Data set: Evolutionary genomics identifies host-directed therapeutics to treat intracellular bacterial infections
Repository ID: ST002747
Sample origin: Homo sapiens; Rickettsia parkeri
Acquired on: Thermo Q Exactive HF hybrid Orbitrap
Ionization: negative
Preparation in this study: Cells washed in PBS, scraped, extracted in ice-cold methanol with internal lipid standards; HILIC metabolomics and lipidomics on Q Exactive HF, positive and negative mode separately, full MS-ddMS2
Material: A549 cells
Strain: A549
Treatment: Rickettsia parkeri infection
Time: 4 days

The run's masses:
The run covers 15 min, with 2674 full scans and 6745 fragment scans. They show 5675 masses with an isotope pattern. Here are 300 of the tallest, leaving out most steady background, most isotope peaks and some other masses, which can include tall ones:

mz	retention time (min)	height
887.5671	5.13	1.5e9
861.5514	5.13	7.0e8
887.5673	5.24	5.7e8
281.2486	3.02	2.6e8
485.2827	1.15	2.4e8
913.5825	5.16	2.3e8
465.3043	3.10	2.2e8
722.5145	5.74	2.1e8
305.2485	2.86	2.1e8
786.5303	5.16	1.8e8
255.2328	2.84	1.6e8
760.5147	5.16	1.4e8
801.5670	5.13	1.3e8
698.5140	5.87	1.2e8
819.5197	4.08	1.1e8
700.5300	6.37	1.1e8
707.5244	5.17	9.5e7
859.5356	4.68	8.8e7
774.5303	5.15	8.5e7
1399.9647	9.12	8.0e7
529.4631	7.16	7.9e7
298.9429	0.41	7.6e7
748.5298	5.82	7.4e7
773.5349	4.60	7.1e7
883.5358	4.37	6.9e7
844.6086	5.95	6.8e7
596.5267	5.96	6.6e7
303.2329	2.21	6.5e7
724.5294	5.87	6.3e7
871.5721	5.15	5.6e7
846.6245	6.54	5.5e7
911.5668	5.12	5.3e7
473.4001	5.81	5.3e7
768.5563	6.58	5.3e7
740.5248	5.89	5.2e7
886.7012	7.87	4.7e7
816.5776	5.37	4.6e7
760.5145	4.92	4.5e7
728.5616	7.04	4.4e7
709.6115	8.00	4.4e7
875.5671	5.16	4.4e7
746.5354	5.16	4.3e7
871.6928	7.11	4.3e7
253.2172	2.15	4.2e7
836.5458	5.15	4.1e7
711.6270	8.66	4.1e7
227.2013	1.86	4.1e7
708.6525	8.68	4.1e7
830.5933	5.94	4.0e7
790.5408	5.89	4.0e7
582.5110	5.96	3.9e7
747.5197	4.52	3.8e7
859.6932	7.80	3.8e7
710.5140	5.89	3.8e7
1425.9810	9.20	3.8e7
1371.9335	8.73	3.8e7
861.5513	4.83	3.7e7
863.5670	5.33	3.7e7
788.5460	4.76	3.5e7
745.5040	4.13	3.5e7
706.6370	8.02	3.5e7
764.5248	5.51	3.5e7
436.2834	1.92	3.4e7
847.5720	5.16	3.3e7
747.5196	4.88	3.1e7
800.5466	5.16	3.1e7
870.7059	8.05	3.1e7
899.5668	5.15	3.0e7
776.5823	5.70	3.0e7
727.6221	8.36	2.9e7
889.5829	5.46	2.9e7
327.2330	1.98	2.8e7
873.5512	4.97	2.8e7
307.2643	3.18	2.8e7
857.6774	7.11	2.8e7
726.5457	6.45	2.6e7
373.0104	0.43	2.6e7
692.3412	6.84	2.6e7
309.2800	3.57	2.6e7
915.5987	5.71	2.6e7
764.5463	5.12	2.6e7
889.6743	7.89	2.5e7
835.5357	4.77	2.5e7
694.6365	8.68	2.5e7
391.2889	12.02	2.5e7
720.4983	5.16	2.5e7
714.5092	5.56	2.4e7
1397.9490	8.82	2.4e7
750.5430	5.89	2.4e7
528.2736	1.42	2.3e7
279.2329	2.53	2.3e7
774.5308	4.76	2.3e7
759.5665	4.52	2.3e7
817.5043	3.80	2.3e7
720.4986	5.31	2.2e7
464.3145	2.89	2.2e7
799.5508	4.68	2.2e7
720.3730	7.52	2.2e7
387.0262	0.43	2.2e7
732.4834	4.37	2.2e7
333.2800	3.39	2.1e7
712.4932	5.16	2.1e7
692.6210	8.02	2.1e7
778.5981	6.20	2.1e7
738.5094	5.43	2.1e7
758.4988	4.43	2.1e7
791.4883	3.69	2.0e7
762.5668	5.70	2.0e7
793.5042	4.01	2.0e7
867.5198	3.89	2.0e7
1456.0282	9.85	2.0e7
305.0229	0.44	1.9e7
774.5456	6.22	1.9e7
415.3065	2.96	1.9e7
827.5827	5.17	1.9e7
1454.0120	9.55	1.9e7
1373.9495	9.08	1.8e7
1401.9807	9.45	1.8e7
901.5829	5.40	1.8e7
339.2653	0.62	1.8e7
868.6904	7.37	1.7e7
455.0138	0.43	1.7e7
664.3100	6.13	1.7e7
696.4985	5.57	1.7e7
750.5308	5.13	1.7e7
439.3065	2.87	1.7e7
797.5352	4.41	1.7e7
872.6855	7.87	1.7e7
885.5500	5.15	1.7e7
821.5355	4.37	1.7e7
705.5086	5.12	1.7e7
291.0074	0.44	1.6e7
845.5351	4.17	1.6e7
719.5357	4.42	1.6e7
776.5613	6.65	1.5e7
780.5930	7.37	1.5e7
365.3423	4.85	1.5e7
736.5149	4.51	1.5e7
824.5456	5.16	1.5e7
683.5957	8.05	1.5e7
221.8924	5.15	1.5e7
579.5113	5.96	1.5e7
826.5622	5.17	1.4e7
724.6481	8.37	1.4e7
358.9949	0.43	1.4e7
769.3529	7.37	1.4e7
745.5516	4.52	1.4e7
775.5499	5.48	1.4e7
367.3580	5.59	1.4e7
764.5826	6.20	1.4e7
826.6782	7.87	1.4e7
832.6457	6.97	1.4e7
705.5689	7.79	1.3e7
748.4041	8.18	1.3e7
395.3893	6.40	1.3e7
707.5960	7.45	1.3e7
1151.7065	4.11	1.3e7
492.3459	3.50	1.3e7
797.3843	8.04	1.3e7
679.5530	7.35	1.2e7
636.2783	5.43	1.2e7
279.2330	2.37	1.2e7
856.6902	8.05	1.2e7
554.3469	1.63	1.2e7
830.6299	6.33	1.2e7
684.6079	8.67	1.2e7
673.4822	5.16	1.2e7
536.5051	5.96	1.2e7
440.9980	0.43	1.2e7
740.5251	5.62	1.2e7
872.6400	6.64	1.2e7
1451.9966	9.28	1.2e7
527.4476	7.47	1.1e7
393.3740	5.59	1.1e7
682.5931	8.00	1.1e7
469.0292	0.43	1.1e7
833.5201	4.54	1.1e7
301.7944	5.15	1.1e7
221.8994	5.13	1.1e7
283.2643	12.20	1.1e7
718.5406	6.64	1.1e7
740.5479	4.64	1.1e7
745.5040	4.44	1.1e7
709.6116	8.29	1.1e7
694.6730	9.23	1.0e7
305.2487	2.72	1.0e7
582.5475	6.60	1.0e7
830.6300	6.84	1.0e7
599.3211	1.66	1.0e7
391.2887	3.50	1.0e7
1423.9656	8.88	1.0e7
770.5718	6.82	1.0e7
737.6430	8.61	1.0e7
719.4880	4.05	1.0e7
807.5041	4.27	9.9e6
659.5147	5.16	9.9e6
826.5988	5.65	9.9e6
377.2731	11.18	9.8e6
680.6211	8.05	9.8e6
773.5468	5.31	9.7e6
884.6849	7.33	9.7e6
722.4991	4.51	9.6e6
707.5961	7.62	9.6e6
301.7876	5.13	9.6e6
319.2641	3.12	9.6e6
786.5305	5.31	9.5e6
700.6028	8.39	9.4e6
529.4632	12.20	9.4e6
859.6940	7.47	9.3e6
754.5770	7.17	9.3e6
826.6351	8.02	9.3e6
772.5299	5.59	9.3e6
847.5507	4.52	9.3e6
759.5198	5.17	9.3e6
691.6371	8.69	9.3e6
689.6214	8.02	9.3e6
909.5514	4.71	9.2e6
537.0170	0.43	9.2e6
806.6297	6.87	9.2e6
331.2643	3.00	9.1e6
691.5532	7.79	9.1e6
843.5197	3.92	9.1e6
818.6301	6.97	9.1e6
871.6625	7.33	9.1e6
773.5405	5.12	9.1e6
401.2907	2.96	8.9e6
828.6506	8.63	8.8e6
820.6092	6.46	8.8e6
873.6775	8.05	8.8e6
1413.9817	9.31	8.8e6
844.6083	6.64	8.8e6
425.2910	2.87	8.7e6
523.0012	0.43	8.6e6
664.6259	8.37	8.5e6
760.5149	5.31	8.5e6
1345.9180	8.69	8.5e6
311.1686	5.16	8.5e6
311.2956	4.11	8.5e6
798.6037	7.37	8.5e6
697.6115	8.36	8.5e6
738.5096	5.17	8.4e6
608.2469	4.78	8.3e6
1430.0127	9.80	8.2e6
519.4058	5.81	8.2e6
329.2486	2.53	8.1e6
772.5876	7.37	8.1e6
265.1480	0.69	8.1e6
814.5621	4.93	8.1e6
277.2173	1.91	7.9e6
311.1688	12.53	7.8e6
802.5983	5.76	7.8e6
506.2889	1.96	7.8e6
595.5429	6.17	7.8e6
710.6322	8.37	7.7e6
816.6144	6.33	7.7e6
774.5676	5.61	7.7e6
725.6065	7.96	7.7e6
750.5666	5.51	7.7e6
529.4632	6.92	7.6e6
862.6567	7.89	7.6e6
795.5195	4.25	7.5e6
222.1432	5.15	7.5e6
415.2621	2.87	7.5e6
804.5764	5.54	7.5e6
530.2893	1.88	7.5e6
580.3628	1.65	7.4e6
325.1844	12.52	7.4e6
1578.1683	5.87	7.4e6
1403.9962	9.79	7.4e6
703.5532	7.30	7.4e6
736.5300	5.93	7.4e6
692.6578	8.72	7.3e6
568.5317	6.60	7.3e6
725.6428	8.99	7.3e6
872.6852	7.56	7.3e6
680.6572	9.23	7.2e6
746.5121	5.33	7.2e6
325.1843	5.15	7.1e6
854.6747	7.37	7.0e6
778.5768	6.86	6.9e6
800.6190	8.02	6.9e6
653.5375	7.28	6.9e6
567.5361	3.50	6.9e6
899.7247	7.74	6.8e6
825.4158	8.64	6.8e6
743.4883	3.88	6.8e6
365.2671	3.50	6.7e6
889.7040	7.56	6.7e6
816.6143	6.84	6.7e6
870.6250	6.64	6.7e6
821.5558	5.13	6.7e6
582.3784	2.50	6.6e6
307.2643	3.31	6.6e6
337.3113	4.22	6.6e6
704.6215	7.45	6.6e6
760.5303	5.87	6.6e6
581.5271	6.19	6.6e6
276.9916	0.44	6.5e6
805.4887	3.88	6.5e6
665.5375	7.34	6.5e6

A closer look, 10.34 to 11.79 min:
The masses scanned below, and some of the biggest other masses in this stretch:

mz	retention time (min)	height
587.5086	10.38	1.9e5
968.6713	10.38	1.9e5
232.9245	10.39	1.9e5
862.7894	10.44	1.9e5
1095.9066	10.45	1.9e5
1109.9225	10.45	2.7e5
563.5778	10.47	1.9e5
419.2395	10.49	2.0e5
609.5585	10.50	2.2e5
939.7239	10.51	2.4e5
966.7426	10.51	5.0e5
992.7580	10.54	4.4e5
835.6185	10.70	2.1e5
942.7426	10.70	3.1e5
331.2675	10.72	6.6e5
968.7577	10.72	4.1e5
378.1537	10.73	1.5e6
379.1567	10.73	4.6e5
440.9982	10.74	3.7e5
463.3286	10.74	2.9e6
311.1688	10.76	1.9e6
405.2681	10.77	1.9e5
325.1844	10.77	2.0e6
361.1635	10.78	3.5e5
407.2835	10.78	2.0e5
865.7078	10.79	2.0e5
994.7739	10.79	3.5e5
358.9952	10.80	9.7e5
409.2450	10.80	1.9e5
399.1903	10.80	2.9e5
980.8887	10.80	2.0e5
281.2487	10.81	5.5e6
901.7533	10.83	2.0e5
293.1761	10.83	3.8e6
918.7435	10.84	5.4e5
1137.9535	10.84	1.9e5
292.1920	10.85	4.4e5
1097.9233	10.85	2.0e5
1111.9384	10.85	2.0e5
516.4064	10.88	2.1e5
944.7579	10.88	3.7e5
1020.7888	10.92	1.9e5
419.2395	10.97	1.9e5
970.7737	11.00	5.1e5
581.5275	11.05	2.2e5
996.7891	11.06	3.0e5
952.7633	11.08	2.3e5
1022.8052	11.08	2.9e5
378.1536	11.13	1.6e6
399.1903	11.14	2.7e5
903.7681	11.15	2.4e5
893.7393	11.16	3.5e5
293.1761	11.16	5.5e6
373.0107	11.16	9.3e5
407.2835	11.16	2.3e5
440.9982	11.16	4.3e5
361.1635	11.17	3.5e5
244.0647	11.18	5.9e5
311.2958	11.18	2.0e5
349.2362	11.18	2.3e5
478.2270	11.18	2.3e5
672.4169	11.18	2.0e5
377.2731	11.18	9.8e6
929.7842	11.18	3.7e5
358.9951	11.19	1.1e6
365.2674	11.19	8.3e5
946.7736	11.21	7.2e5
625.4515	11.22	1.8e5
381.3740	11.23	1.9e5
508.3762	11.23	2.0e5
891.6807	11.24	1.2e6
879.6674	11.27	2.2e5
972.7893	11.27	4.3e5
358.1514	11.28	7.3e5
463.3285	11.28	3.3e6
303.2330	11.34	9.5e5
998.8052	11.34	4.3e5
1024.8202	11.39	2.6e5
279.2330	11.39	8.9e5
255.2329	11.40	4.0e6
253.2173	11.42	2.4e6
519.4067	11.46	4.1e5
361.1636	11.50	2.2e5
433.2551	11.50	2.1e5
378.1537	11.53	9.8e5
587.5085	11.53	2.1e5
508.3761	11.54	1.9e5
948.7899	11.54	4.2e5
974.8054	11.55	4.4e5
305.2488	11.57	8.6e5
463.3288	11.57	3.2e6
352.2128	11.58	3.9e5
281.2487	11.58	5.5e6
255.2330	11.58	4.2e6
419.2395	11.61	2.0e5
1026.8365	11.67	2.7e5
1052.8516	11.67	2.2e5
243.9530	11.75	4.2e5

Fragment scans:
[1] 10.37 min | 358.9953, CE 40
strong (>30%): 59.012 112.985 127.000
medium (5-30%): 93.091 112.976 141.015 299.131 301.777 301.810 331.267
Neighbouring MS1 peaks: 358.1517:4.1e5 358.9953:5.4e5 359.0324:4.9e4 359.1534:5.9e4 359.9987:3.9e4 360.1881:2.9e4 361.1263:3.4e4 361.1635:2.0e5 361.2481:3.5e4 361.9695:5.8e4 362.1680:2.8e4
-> Likely salt cluster ion: C8H9O8F3Na3-.

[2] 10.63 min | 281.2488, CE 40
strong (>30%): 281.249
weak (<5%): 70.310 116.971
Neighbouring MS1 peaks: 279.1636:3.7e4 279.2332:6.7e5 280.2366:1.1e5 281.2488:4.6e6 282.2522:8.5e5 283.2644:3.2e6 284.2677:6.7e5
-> Tentative composition C18H33O2-. This scan alone may not settle the call.

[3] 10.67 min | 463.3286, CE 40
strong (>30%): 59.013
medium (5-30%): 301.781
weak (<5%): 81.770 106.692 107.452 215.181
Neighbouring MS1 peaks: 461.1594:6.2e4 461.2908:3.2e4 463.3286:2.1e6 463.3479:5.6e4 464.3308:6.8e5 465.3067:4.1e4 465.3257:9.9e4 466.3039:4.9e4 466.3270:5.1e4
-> Tentative composition C24H47O8-.

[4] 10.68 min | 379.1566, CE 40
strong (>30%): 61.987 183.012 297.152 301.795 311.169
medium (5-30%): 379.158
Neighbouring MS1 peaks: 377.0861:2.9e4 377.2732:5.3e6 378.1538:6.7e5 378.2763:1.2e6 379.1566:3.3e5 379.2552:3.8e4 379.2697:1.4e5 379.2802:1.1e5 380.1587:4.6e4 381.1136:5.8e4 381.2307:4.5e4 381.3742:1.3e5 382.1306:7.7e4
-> Tentative composition C18H28NaO5S-. Class: Benzene and substituted derivatives. This ion alone may not settle the call.
Fragment ions: 379.158 = precursor | 311.169 = C17H27O3S- (CHNaO2 lost) | 297.152 = C16H25O3S- (C2H3NaO2 lost) | 183.012 = C8H7O3S-

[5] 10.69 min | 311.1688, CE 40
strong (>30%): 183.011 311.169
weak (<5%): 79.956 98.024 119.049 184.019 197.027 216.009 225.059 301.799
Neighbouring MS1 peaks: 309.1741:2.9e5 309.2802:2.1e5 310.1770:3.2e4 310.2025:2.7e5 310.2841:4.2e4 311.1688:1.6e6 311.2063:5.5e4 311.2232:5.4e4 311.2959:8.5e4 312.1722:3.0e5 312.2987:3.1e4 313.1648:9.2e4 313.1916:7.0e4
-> Likely formula C17H28O3S ([M-H]-, ion C17H27O3S-). Class: Benzene and substituted derivatives.
Fragment ions: 311.169 = precursor | 183.011 = C8H7O3S-
Structure candidates for C17H28O3S [M-H]-, most likely first: 4-undecan-3-ylbenzenesulfonic acid, CCCCCCCCC(CC)c1ccc(S(=O)(=O)O)cc1: 0.13 | 4-undecan-6-ylbenzenesulfonic acid, CCCCCC(CCCCC)c1ccc(S(=O)(=O)O)cc1: 0.11 | C11-LAS, CCCCCCC(CCCC)c1ccc(S(=O)(=O)O)cc1: 0.07 | 4-undecan-2-ylbenzenesulfonic acid, CCCCCCCCCC(C)c1ccc(S(=O)(=O)O)cc1: 0.07 | not listed: 0.62

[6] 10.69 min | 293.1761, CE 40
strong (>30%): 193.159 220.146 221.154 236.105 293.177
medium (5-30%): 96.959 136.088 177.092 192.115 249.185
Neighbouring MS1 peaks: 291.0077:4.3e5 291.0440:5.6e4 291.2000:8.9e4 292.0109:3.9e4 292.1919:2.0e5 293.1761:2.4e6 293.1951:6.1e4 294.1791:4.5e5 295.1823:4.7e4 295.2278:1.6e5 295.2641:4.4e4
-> Precursor ion composition C17H25O4-; no structure assigned.
Fragment ions: 293.177 = precursor | 249.185 = C16H25O2- (CO2 lost) | 236.105 = C13H16O4-• | 221.154 = C14H21O2- (C3H4O2 lost) | 220.146 = C14H20O2-• | 193.159 = C13H21O- | 192.115 = C12H16O2-• | 177.092 = C11H13O2- | 136.088 = C9H12O-•

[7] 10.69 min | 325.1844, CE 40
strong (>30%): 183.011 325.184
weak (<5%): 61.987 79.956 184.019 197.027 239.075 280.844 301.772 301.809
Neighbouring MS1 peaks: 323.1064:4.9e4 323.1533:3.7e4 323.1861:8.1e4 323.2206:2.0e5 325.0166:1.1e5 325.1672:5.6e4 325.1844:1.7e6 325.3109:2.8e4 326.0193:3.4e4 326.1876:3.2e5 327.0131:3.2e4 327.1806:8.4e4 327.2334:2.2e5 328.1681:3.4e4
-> Composition C18H29O3S-; not identified further. Class: Benzene and substituted derivatives.
Fragment ions: 325.184 = precursor | 197.027 = C9H9O3S- | 183.011 = C8H7O3S-

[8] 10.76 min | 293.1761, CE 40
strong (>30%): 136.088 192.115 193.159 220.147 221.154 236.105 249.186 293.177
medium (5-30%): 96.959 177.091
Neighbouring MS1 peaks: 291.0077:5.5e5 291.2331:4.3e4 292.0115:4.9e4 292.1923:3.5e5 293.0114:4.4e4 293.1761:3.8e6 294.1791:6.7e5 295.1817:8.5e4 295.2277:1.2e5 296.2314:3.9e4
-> Level 4: C17H25O4-.
Fragment ions: 293.177 = precursor | 249.186 = C16H25O2- (CO2 lost) | 236.105 = C13H16O4-• | 221.154 = C14H21O2- (C3H4O2 lost) | 220.147 = C14H20O2-• | 193.159 = C13H21O- | 192.115 = C12H16O2-• | 177.091 = C11H13O2-

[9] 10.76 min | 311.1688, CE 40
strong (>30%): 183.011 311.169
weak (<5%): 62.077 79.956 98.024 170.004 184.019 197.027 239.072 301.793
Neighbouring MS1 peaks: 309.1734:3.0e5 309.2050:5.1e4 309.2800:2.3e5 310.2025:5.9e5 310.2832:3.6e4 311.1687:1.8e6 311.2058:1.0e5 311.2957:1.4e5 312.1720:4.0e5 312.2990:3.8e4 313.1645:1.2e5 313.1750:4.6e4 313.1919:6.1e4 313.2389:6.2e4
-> Likely formula C17H28O3S ([M-H]-, ion C17H27O3S-). Class: Benzene and substituted derivatives.
Fragment ions: 311.169 = precursor | 197.027 = C9H9O3S- | 183.011 = C8H7O3S-
Structure candidates for C17H28O3S [M-H]-, most likely first: 4-undecan-3-ylbenzenesulfonic acid, CCCCCCCCC(CC)c1ccc(S(=O)(=O)O)cc1: 0.13 | 4-undecan-6-ylbenzenesulfonic acid, CCCCCC(CCCCC)c1ccc(S(=O)(=O)O)cc1: 0.11 | C11-LAS, CCCCCCC(CCCC)c1ccc(S(=O)(=O)O)cc1: 0.07 | 4-undecan-2-ylbenzenesulfonic acid, CCCCCCCCCC(C)c1ccc(S(=O)(=O)O)cc1: 0.07 | not listed: 0.62

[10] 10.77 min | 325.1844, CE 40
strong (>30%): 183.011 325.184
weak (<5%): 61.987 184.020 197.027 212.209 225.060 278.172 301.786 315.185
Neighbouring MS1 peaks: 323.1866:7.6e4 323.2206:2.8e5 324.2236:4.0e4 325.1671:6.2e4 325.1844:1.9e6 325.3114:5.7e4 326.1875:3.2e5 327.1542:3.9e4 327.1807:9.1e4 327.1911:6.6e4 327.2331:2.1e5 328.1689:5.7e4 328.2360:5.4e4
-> Likely formula C18H30O3S ([M-H]-, ion C18H29O3S-). Class: Benzene and substituted derivatives.
Fragment ions: 325.184 = precursor | 197.027 = C9H9O3S- | 183.011 = C8H7O3S-
Structure candidates for C18H30O3S [M-H]-, most likely first: 4-dodecan-3-ylbenzenesulfonic acid, CCCCCCCCCC(CC)c1ccc(S(=O)(=O)O)cc1: 0.17 | 4-dodecan-6-ylbenzenesulfonic acid, CCCCCCC(CCCCC)c1ccc(S(=O)(=O)O)cc1: 0.12 | 4-dodecan-2-ylbenzenesulfonic acid, CCCCCCCCCCC(C)c1ccc(S(=O)(=O)O)cc1: 0.06 | Dodecylbenzenesulfonic acid, CCCCCCCCCCCCc1ccc(S(=O)(=O)O)cc1: 0.05 | not listed: 0.60

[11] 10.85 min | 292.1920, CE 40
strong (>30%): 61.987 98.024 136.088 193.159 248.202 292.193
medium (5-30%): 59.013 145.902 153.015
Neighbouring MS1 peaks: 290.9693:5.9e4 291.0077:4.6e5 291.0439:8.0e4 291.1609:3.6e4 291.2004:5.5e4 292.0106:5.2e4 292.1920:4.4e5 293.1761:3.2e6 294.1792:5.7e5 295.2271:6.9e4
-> Tentative composition C17H26NO3-. This ion alone may not settle the call.
Fragment ions: 292.193 = precursor | 248.202 = C16H26NO- (CO2 lost) | 193.159 = C13H21O- (C4H5NO2 lost) | 136.088 = C9H12O-• | 98.024 = C4H4NO2- | 59.013 = C2H3O2-

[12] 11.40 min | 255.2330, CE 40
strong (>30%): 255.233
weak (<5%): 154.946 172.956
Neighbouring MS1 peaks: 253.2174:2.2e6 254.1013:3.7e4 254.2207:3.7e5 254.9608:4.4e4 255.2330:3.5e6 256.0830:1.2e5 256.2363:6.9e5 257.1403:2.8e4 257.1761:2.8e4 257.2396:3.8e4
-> Likely formula C16H32O2 ([M-H]-, ion C16H31O2-).

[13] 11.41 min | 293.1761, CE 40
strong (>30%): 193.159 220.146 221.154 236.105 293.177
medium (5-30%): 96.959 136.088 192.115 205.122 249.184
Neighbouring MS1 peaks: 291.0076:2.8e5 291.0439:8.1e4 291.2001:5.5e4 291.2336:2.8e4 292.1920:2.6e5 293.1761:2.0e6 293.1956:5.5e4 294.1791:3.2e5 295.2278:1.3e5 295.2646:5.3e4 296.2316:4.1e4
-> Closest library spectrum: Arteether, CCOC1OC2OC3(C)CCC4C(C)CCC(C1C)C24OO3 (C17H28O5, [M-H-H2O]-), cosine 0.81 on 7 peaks; too weak to name it. Ranked ion formulas (unconfirmed): C17H25O4- 0.91. If C17H25O4-: assigned ions: 221.154 C14H21O2-, 205.122 C13H17O2-, 193.159 C13H21O-.

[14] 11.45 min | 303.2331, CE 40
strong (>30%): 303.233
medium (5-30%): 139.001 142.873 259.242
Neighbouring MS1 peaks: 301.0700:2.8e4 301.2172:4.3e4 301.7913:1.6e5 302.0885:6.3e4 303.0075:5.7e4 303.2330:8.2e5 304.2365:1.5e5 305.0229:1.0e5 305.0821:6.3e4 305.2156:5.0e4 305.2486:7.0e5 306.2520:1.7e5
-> Tentative composition C20H31O2-. This scan alone may not settle the call.

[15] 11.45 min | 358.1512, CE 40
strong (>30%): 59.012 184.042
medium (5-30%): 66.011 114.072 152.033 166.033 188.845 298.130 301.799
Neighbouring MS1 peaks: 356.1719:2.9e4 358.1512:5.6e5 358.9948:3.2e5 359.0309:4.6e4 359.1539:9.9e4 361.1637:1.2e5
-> Reads as metal adduct ion.

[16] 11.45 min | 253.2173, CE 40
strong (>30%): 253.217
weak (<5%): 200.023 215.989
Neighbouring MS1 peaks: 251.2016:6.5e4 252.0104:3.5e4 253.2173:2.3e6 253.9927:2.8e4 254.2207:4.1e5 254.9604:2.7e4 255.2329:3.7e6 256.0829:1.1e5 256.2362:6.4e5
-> Composition C16H29O2-; not identified further. This scan alone may not settle the call.

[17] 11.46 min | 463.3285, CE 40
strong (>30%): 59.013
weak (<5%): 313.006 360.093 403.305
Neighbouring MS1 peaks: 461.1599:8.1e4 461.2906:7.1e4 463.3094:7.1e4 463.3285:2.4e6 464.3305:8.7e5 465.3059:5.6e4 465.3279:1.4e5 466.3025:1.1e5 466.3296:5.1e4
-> Tentative composition C24H47O8-.

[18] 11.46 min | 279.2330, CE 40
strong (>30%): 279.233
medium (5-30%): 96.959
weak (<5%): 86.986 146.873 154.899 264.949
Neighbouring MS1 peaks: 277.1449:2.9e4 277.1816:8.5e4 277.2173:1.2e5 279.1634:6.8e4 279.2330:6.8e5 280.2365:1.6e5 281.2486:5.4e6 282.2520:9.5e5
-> Tentative composition C18H31O2-. This scan alone may not settle the call.

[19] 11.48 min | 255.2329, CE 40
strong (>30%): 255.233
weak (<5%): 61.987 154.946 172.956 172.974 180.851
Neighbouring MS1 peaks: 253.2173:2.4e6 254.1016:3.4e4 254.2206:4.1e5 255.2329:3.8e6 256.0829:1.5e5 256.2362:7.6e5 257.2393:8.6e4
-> Tentative composition C16H31O2-. This scan alone may not settle the call.

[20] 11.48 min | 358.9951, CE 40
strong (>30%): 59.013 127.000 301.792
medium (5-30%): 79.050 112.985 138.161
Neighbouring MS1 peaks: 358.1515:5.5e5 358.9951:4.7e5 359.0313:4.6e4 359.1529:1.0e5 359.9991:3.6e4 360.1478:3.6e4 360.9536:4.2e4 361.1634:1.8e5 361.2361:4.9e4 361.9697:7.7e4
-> Likely salt cluster ion: C8H9O8F3Na3-.

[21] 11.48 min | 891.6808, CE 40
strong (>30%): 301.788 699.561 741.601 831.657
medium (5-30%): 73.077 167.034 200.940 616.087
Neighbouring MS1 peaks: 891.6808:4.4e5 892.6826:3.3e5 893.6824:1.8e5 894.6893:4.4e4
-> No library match. No confident formula. Losses from the precursor: C2H4O2 to 831.657.

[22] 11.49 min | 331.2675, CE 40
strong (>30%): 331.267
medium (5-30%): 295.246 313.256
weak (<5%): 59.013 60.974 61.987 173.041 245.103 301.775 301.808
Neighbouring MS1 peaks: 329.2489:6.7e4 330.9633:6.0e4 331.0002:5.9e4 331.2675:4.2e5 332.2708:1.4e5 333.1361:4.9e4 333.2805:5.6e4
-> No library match. Ranked ion formulas (unconfirmed): C19H39O2S- 0.45. Losses from the precursor: H2O to 313.256, 2 H2O to 295.246.

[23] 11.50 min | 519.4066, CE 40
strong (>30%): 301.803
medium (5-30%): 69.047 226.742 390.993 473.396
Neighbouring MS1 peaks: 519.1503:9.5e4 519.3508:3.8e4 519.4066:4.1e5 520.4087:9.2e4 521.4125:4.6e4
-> Tentative composition C32H55O5-. This scan alone may not settle the call. Much of the strong signal is not assigned to this ion.

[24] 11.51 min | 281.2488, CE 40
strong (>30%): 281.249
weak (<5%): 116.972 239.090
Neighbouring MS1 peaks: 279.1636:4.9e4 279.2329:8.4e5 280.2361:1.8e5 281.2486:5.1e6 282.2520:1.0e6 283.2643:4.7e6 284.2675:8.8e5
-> Tentative composition C18H33O2-. This scan alone may not settle the call.

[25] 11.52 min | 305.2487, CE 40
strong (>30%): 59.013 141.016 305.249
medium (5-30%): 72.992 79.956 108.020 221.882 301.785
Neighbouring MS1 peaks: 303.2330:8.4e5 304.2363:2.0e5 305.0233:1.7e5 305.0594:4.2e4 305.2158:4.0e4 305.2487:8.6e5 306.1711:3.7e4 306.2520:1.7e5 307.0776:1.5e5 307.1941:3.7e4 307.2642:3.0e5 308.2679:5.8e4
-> Tentative composition C20H33O2-. This scan alone may not settle the call.

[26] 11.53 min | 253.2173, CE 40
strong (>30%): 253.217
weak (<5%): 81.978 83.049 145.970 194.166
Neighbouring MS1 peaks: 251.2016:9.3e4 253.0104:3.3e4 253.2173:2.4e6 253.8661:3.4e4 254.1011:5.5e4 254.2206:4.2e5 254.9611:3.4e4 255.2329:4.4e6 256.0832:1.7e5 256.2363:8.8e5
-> Tentative composition C16H29O2-. This scan alone may not settle the call.

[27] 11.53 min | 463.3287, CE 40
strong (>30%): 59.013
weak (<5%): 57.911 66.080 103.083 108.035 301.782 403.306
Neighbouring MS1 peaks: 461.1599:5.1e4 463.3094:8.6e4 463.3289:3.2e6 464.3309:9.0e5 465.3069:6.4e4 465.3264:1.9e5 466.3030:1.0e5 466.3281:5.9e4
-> Tentative composition C24H47O8-. This scan alone may not settle the call.

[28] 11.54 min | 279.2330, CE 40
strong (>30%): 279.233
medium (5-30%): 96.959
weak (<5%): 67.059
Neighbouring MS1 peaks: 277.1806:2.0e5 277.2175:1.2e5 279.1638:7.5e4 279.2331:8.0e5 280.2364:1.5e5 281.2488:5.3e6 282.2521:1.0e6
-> Tentative composition C18H31O2-. This scan alone may not settle the call.

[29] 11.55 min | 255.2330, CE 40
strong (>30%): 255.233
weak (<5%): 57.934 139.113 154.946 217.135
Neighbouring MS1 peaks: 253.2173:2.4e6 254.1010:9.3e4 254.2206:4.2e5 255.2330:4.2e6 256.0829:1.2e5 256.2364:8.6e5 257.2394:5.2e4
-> Tentative composition C16H31O2-. This scan alone may not settle the call.

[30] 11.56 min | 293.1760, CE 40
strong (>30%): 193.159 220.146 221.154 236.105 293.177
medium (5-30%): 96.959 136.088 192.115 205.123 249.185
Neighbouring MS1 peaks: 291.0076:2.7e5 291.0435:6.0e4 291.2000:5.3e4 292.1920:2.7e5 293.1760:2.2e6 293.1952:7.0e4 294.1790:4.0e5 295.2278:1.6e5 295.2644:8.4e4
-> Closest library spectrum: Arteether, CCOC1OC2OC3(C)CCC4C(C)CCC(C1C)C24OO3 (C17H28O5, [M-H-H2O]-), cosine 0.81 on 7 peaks; too weak to name it. Ranked ion formulas (unconfirmed): C17H25O4- 0.89. If right, neutral C17H26O4, [M-H]-. If C17H25O4-: fragments: 249.185 C16H25O2-, 221.154 C14H21O2-, 205.123 C13H17O2-, 193.159 C13H21O-. Losses from the precursor: CO2 to 249.185.

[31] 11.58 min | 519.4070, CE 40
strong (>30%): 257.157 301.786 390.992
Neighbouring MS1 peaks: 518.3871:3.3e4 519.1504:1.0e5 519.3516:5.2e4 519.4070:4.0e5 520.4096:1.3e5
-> Tentative composition C32H55O5-. This scan alone may not settle the call.

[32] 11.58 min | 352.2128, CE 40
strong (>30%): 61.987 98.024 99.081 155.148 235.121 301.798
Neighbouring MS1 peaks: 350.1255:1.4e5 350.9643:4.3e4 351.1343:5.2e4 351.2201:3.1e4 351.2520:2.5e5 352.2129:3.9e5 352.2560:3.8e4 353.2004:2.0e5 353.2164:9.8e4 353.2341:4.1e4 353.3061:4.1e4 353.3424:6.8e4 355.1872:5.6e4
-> Tentative composition C19H30NO5-. This scan alone may not settle the call.
Fragment ions: 235.121 = C13H17NO3-• | 99.081 = C6H11O- | 98.024 = C4H4NO2-

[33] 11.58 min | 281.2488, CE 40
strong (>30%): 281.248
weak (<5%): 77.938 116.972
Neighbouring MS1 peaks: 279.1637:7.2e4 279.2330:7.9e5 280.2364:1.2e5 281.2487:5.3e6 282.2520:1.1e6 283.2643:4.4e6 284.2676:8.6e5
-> Tentative composition C18H33O2-. This scan alone may not settle the call.

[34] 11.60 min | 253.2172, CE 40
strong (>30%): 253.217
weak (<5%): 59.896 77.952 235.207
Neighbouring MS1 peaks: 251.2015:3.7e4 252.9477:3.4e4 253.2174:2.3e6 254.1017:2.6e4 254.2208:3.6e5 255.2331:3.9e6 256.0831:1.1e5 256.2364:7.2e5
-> Tentative composition C16H29O2-. This scan alone may not settle the call.

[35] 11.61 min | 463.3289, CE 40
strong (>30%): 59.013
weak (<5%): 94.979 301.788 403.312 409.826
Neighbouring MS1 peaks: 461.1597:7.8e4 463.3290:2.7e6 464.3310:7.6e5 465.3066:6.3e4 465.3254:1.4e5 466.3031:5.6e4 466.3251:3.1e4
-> Tentative composition C24H47O8-. This scan alone may not settle the call.

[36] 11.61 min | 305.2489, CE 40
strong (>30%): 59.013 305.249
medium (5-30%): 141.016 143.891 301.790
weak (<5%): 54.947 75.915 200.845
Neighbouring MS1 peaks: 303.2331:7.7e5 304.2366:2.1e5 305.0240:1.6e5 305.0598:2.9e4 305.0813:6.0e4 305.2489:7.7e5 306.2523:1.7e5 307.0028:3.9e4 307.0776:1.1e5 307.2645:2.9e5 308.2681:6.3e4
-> Tentative composition C20H33O2-.

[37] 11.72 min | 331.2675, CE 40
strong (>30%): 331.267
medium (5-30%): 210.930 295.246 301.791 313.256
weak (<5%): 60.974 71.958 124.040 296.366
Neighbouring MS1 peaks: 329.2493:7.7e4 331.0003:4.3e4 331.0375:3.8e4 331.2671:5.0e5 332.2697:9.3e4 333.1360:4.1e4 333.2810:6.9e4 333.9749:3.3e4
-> Tentative composition C19H39O2S-. This scan alone may not settle the call.

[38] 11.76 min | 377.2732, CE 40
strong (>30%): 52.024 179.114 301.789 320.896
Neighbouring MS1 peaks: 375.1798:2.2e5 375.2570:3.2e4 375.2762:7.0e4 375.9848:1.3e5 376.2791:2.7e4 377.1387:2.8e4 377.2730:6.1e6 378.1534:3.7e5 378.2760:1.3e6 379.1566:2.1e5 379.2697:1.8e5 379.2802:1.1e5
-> Tentative composition C20H41O4S-. This ion alone may not settle the call. Much of the strong signal is not assigned to this ion.

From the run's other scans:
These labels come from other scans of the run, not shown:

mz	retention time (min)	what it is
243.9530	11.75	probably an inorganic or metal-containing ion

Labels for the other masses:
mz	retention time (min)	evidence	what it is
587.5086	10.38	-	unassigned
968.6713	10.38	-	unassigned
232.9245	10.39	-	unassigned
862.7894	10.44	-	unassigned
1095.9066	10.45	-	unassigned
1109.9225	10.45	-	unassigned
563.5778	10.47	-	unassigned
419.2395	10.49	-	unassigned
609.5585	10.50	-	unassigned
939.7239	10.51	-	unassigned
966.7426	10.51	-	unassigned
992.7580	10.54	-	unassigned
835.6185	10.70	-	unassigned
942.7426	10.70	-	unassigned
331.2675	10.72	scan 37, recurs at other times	tentatively C19H39O2S- (perhaps background, or a peak's tail)
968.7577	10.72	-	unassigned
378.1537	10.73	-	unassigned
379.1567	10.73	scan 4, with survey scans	probably an isotope peak of 378.1537, and not the ion that its scan alone suggests
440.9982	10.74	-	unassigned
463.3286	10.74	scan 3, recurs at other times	tentatively C24H47O8- (perhaps background, or a peak's tail)
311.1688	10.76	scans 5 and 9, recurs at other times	probably C17H28O3S [M-H]- (perhaps background, or a peak's tail)
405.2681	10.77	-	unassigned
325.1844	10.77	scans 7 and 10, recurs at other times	probably C18H30O3S [M-H]- (perhaps background, or a peak's tail)
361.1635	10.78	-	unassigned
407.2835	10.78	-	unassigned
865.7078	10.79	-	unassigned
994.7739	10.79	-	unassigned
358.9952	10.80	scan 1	probably a salt cluster ion
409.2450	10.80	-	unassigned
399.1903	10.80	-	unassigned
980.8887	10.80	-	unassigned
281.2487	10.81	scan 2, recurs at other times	tentatively C18H33O2- (perhaps background, or a peak's tail)
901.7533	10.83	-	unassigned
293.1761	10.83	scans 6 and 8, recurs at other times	C17H25O4- (perhaps background, or a peak's tail)
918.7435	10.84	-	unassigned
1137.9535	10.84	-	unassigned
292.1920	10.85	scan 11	tentatively C17H26NO3-
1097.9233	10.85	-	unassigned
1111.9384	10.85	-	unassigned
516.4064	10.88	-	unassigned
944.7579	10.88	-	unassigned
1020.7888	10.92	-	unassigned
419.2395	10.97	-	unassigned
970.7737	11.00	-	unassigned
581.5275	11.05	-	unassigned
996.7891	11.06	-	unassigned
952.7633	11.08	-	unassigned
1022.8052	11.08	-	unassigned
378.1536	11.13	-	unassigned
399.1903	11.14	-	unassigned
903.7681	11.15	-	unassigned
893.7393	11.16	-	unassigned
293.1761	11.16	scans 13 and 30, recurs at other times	unassigned (perhaps background, or a peak's tail)
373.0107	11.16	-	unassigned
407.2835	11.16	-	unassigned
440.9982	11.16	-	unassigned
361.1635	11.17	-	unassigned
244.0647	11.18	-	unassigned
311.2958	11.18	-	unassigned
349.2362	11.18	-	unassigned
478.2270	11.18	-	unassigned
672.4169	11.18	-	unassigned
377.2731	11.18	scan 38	tentatively C20H41O4S- (the spectrum may be mixed)
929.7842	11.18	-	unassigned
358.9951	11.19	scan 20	probably a salt cluster ion
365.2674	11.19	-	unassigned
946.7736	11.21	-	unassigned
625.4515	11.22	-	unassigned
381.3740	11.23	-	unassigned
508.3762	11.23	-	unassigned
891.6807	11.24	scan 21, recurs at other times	unassigned (perhaps background, or a peak's tail)
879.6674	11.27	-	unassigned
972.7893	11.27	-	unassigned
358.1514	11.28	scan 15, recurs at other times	probably a metal adduct ion (perhaps background, or a peak's tail)
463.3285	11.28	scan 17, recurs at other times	tentatively C24H47O8- (perhaps background, or a peak's tail)
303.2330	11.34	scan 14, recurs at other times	tentatively C20H31O2- (perhaps background, or a peak's tail)
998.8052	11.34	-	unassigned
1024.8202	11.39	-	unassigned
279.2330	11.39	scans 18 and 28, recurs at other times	tentatively C18H31O2- (perhaps background, or a peak's tail)
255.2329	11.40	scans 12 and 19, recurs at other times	probably C16H32O2 [M-H]- (perhaps background, or a peak's tail)
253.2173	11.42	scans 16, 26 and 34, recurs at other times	probably C16H29O2- (perhaps background, or a peak's tail)
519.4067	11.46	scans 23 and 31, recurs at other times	tentatively C32H55O5- (the spectrum may be mixed) (perhaps background, or a peak's tail)
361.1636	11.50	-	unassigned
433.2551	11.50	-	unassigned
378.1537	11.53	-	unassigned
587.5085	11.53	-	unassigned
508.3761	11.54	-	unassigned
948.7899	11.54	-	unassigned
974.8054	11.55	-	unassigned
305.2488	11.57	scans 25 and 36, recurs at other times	tentatively C20H33O2- (perhaps background, or a peak's tail)
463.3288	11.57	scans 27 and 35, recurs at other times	tentatively C24H47O8- (perhaps background, or a peak's tail)
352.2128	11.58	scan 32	tentatively C19H30NO5-
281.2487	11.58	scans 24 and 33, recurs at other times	tentatively C18H33O2- (perhaps background, or a peak's tail)
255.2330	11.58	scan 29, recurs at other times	tentatively C16H31O2- (perhaps background, or a peak's tail)
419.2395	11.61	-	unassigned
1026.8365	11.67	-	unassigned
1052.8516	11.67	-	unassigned